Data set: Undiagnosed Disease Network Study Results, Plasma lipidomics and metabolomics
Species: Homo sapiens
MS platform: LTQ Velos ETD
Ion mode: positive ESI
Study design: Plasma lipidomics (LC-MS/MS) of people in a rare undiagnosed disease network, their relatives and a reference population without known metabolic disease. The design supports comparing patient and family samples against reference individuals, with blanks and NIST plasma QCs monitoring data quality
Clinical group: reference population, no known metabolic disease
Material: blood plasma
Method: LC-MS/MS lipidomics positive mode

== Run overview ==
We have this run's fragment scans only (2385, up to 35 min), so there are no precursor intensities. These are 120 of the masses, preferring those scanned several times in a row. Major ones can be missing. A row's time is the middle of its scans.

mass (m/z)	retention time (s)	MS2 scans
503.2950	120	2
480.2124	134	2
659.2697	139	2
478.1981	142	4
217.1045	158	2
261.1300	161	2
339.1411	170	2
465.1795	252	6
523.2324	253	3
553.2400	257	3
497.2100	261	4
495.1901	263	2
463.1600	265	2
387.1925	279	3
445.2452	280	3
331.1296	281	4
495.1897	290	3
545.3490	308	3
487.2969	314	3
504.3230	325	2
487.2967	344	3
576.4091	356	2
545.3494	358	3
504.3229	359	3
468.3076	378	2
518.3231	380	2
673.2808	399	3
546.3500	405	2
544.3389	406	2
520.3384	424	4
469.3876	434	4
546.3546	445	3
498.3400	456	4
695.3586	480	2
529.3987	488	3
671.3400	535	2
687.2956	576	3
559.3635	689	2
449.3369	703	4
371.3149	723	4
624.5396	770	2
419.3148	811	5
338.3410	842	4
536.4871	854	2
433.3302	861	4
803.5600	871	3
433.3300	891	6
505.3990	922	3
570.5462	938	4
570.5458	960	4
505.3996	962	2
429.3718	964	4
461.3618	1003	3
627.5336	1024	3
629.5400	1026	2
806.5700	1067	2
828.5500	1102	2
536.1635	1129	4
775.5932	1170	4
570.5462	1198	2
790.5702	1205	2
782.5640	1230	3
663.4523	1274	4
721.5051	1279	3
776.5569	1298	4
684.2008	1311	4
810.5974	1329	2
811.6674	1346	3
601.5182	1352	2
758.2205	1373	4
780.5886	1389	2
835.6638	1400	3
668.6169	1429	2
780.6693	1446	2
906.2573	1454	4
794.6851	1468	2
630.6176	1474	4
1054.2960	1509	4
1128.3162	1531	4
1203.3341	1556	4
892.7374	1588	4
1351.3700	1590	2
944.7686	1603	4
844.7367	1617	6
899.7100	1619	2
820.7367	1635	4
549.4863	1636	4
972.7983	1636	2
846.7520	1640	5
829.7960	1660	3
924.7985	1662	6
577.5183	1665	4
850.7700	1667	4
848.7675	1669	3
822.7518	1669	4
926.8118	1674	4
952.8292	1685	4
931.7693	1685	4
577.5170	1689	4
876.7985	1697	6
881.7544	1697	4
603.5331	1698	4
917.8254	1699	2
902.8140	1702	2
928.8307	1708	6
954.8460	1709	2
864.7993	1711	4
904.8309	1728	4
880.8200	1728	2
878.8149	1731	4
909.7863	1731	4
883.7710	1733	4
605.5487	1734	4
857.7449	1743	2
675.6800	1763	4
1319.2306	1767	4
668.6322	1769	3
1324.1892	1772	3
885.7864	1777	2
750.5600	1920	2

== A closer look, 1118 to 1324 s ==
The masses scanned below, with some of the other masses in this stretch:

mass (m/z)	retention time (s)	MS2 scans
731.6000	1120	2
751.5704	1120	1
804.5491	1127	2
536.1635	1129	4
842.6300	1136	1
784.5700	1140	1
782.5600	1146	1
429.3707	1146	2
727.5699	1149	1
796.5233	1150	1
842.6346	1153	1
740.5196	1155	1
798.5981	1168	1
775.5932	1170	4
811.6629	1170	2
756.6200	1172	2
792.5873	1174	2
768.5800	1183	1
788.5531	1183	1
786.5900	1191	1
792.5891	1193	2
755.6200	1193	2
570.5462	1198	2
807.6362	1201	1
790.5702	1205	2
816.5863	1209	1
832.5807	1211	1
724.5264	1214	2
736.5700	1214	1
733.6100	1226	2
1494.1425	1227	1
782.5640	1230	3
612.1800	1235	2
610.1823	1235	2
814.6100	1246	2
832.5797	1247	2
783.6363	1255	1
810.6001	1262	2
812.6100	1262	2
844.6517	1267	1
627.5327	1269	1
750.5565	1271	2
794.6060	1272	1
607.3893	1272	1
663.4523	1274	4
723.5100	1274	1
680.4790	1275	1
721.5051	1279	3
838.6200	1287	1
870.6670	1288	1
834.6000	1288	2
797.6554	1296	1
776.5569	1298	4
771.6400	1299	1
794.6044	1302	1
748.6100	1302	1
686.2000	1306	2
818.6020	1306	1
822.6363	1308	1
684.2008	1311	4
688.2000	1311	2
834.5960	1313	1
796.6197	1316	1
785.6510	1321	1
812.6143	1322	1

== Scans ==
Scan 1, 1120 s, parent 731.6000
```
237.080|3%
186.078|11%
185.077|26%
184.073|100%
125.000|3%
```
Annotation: Ion formula C41H84N2O6P+; adduct and structure open. Class: Sphingolipids.
Fragment ions: 184.073 = C5H15NO4P+

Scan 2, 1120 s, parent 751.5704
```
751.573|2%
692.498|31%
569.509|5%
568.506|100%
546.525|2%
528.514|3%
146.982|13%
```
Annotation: Ion C41H81N2NaO6P+, likely [M+Na]+ of C41H81N2O6P; structure open. Class: Sphingolipids.
Fragment ions: 751.573 = precursor; 692.498 = C38H72NNaO6P+; 146.982 = C2H5NaO4P+

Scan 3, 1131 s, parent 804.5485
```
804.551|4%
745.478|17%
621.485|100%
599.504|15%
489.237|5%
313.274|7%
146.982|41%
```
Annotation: Ion C44H80NNaO8P+, likely [M+Na]+ of C44H80NO8P; structure open. Class: Glycerophospholipids.
Fragment ions: 804.551 = precursor; 745.478 = C41H71NaO8P+; 599.504 = C39H67O4+; 489.237 = C25H39NaO6P+; 313.274 = C19H37O3+; 146.982 = C2H5NaO4P+

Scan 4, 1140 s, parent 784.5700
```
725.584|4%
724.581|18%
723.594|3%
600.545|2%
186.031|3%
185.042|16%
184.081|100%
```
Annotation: Tentative composition C44H81NO8P+. The selected precursor is its M+2 isotope peak.

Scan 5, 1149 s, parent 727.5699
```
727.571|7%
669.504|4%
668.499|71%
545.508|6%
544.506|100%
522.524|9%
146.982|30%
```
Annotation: Ion C39H81N2NaO6P+, likely [M+Na]+ of C39H81N2O6P; structure open. Class: Sphingolipids.
Fragment ions: 727.571 = precursor; 668.499 = C36H72NNaO6P+; 522.524 = C34H68NO2+; 146.982 = C2H5NaO4P+

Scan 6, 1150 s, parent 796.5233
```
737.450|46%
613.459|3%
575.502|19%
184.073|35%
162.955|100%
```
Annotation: Tentative composition C42H80KNO8P+.
Fragment ions: 737.450 = C39H71KO8P+; 575.502 = C37H67O4+; 162.955 = C2H5KO4P+

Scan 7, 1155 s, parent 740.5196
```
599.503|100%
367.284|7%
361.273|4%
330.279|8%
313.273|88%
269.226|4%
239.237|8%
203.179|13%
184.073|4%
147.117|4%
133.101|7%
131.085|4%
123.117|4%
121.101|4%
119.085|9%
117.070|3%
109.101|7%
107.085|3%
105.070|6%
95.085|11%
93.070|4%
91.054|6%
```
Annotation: PE 36:4, C41H74NO8P, [M+H]+; phosphatidylethanolamine by its class-specific fragments.
Fragment ions: 599.503 = C39H67O4+; 367.284 = C22H39O4+; 330.279 = C22H36NO+; 313.273 = C19H37O3+; 269.226 = C20H29+; 239.237 = C16H31O+; 203.179 = C15H23+; 133.101 = C10H13+; 121.101 = C9H13+; 119.085 = C9H11+; 109.101 = C8H13+; 105.070 = C8H9+; 95.085 = C7H11+; 91.054 = C7H7+

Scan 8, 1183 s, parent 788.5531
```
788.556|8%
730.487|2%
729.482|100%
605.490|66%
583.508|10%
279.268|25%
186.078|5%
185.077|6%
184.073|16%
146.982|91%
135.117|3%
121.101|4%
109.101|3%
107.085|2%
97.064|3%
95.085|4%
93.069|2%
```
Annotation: [M+Na]+ of PC O-36:5, C44H80NO7P.
Fragment ions: 788.556 = precursor; 729.482 = C41H71NaO7P+; 583.508 = C39H67O3+; 279.268 = C19H35O+; 146.982 = C2H5NaO4P+

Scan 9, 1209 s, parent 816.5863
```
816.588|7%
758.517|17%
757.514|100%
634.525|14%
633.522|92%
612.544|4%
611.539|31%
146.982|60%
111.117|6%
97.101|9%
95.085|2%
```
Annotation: Ion C46H84NNaO7P+, likely [M+Na]+ of C46H84NO7P; structure open. Class: Glycerophospholipids.
Fragment ions: 816.588 = precursor; 757.514 = C43H75NaO7P+; 146.982 = C2H5NaO4P+; 111.117 = C8H15+; 97.101 = C7H13+

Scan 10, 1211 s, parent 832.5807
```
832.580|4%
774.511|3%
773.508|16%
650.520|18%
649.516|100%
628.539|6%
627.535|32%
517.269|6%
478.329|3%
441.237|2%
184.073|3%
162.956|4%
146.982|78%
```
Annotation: Ion C46H84NNaO8P+, likely [M+Na]+ of C46H84NO8P; structure open. Class: Glycerophospholipids.
Fragment ions: 832.580 = precursor; 773.508 = C43H75NaO8P+; 517.269 = C27H43NaO6P+; 146.982 = C2H5NaO4P+

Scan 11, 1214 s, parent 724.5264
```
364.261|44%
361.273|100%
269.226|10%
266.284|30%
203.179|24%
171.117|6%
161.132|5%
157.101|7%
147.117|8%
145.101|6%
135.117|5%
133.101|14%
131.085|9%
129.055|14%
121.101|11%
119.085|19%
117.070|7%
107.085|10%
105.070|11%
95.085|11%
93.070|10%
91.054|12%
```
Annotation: Ion formula C41H75NO7P+; adduct and structure open. Class: Glycerophospholipids.
Fragment ions: 364.261 = C18H39NO4P+; 361.273 = C23H37O3+; 269.226 = C20H29+; 266.284 = C18H36N+; 203.179 = C15H23+; 171.117 = C13H15+; 161.132 = C12H17+; 157.101 = C12H13+; 147.117 = C11H15+; 145.101 = C11H13+; 135.117 = C10H15+; 133.101 = C10H13+; 131.085 = C10H11+; 129.055 = C6H9O3+; 121.101 = C9H13+; 119.085 = C9H11+; 117.070 = C9H9+; 107.085 = C8H11+; 105.070 = C8H9+; 95.085 = C7H11+; 93.070 = C7H9+; 91.054 = C7H7+

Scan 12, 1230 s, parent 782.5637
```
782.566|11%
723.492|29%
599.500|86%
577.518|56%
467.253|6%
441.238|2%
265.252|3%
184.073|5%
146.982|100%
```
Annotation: [M+Na]+ of PC 34:1, C42H82NO8P.
Fragment ions: 782.566 = precursor; 723.492 = C39H73NaO8P+; 467.253 = C23H41NaO6P+; 146.982 = C2H5NaO4P+

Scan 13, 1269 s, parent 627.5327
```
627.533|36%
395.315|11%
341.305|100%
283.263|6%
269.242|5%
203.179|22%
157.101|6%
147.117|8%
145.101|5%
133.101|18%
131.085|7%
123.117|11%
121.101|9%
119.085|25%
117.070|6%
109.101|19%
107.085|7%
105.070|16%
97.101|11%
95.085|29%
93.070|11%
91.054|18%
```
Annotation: Ion C41H71O4+, likely [M+H-H2O]+ of C41H72O5; structure open. Class: Glycerolipids.
Fragment ions: 627.533 = precursor; 395.315 = C24H43O4+; 341.305 = C21H41O3+; 283.263 = C18H35O2+; 203.179 = C15H23+; 157.101 = C12H13+; 147.117 = C11H15+; 145.101 = C11H13+; 133.101 = C10H13+; 131.085 = C10H11+; 123.117 = C9H15+; 121.101 = C9H13+; 119.085 = C9H11+; 117.070 = C9H9+; 109.101 = C8H13+; 107.085 = C8H11+; 105.070 = C8H9+; 97.101 = C7H13+; 95.085 = C7H11+; 93.070 = C7H9+; 91.054 = C7H7+

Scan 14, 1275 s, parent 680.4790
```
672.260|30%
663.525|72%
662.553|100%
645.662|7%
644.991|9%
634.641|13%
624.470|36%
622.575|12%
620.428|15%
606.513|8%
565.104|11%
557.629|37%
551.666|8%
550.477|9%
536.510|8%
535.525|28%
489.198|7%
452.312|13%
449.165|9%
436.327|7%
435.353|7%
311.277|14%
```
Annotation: Tentative composition C42H67NO4P+. This ion alone may not settle the call.

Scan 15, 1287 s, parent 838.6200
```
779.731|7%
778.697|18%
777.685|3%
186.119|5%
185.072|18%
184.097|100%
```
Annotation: A weak lead: PC 40:5, C48H86NO8P, [M+H]+. The selected precursor is its M+2 isotope peak.

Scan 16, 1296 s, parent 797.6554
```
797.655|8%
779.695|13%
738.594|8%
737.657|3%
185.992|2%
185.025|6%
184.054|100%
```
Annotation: Tentative composition C46H90N2O6P+. A better scan would help confirm this. Some main peaks are unassigned, so the spectrum may be mixed.

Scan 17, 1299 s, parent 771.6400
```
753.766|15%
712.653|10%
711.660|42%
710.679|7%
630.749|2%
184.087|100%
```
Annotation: Tentative composition C44H88N2O6P+. A better scan would help confirm this.

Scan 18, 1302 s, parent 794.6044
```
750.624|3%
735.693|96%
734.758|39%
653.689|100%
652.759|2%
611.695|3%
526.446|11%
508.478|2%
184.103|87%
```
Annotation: Tentative composition C46H85NO7P+. Some main peaks are unassigned, so the spectrum may be mixed.

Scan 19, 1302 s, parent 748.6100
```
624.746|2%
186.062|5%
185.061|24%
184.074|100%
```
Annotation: Tentative composition C42H85NO7P+. The selected precursor is its M+2 isotope peak.

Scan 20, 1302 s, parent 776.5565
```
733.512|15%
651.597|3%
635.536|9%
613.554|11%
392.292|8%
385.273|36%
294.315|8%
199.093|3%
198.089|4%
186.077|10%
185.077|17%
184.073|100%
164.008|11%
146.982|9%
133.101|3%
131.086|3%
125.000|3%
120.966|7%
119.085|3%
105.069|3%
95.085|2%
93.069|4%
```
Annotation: Ion formula C45H79NO7P+; adduct and structure open. Class: Glycerophospholipids.
Fragment ions: 733.512 = C43H74O7P+; 613.554 = C41H73O3+; 392.292 = C20H43NO4P+; 385.273 = C25H37O3+; 294.315 = C20H40N+; 198.089 = C6H17NO4P+; 184.073 = C5H15NO4P+

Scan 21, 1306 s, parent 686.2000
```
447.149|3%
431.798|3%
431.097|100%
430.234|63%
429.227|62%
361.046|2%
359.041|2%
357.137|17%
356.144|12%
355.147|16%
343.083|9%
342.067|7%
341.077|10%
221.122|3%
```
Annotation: Reads as siloxane background ion. A better scan would help confirm this.

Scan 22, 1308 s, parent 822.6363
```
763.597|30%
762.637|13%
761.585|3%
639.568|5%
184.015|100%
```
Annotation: Ion C48H89NO7P+, likely [M+H]+ of C48H88NO7P; structure open. A better scan would help confirm this.
Fragment ions: 763.597 = C46H84O6P+; 639.568 = C43H75O3+; 184.015 = C7H7NO3P+

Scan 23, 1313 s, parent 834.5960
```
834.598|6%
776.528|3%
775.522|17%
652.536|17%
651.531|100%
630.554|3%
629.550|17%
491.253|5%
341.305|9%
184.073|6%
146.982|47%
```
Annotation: Tentative composition C46H86NNaO8P+. Class: Glycerophospholipids.
Fragment ions: 834.598 = precursor; 775.522 = C43H77NaO8P+; 491.253 = C25H41NaO6P+; 341.305 = C21H41O3+; 146.982 = C2H5NaO4P+

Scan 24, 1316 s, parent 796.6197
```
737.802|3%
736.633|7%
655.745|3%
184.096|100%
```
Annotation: Ion C46H87NO7P+, likely [M+H-H2O]+ of C46H88NO8P; structure open.
Fragment ions: 184.096 = C9H14NO3+

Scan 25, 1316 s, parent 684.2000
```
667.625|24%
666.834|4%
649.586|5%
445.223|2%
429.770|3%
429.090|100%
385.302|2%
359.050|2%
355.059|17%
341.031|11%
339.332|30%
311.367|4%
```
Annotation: Reads as siloxane background ion. A better scan would help confirm this.

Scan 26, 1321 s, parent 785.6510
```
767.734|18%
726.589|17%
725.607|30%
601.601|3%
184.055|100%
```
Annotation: Ion formula C45H90N2O6P+; adduct and structure open. A better scan would help confirm this. Some main peaks are unassigned, so the spectrum may be mixed.

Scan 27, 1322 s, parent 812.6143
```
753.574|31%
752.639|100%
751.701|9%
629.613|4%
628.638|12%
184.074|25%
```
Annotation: Ion formula C46H87NO8P+; adduct and structure open.

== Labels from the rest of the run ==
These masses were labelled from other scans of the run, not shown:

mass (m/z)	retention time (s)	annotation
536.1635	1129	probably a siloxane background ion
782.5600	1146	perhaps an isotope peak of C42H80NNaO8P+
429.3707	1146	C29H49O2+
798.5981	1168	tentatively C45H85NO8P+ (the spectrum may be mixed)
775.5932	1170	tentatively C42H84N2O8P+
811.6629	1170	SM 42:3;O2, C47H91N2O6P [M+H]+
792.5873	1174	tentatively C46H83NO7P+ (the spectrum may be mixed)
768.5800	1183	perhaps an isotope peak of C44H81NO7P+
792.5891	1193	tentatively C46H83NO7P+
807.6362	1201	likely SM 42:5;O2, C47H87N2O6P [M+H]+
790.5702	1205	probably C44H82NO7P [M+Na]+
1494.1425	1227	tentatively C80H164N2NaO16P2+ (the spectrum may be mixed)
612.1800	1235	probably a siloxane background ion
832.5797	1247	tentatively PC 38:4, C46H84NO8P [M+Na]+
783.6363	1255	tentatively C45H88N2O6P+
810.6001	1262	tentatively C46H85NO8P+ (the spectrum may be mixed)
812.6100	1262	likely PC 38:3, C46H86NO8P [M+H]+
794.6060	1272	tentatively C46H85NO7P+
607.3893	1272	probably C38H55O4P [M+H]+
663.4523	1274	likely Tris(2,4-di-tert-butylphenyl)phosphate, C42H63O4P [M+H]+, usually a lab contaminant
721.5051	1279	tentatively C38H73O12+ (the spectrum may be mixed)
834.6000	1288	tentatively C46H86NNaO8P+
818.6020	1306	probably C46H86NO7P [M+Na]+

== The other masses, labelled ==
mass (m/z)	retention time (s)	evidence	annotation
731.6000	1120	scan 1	C41H84N2O6P+
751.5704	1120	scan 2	probably C41H81N2O6P [M+Na]+
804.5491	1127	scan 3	probably C44H80NO8P [M+Na]+
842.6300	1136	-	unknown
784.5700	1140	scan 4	perhaps an isotope peak of C44H81NO8P+
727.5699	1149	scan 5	probably C39H81N2O6P [M+Na]+
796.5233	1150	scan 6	tentatively C42H80KNO8P+
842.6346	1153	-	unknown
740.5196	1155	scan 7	PE 36:4, C41H74NO8P [M+H]+
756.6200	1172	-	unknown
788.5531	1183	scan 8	PC O-36:5, C44H80NO7P [M+Na]+
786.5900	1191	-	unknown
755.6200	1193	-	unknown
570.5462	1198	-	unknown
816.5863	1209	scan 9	probably C46H84NO7P [M+Na]+
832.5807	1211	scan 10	probably C46H84NO8P [M+Na]+
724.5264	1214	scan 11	C41H75NO7P+
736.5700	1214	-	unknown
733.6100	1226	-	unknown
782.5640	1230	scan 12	PC 34:1, C42H82NO8P [M+Na]+
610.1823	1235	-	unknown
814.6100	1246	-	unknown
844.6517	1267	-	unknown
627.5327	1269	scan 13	probably C41H72O5 [M+H-H2O]+
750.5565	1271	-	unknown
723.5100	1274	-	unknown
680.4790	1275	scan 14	tentatively C42H67NO4P+
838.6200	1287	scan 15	perhaps an isotope peak of C48H87NO8P+
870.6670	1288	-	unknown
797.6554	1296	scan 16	tentatively C46H90N2O6P+ (the spectrum may be mixed)
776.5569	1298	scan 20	C45H79NO7P+
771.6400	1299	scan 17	tentatively C44H88N2O6P+
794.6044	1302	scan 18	tentatively C46H85NO7P+ (the spectrum may be mixed)
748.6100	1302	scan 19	perhaps an isotope peak of C42H85NO7P+
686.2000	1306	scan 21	probably a siloxane background ion
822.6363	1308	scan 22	probably C48H88NO7P [M+H]+
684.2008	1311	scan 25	probably a siloxane background ion
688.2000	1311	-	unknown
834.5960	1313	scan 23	tentatively C46H86NNaO8P+
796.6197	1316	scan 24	probably C46H88NO8P [M+H-H2O]+
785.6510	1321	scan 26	probably C45H90N2O6P+ (the spectrum may be mixed)
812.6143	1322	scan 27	probably C46H87NO8P+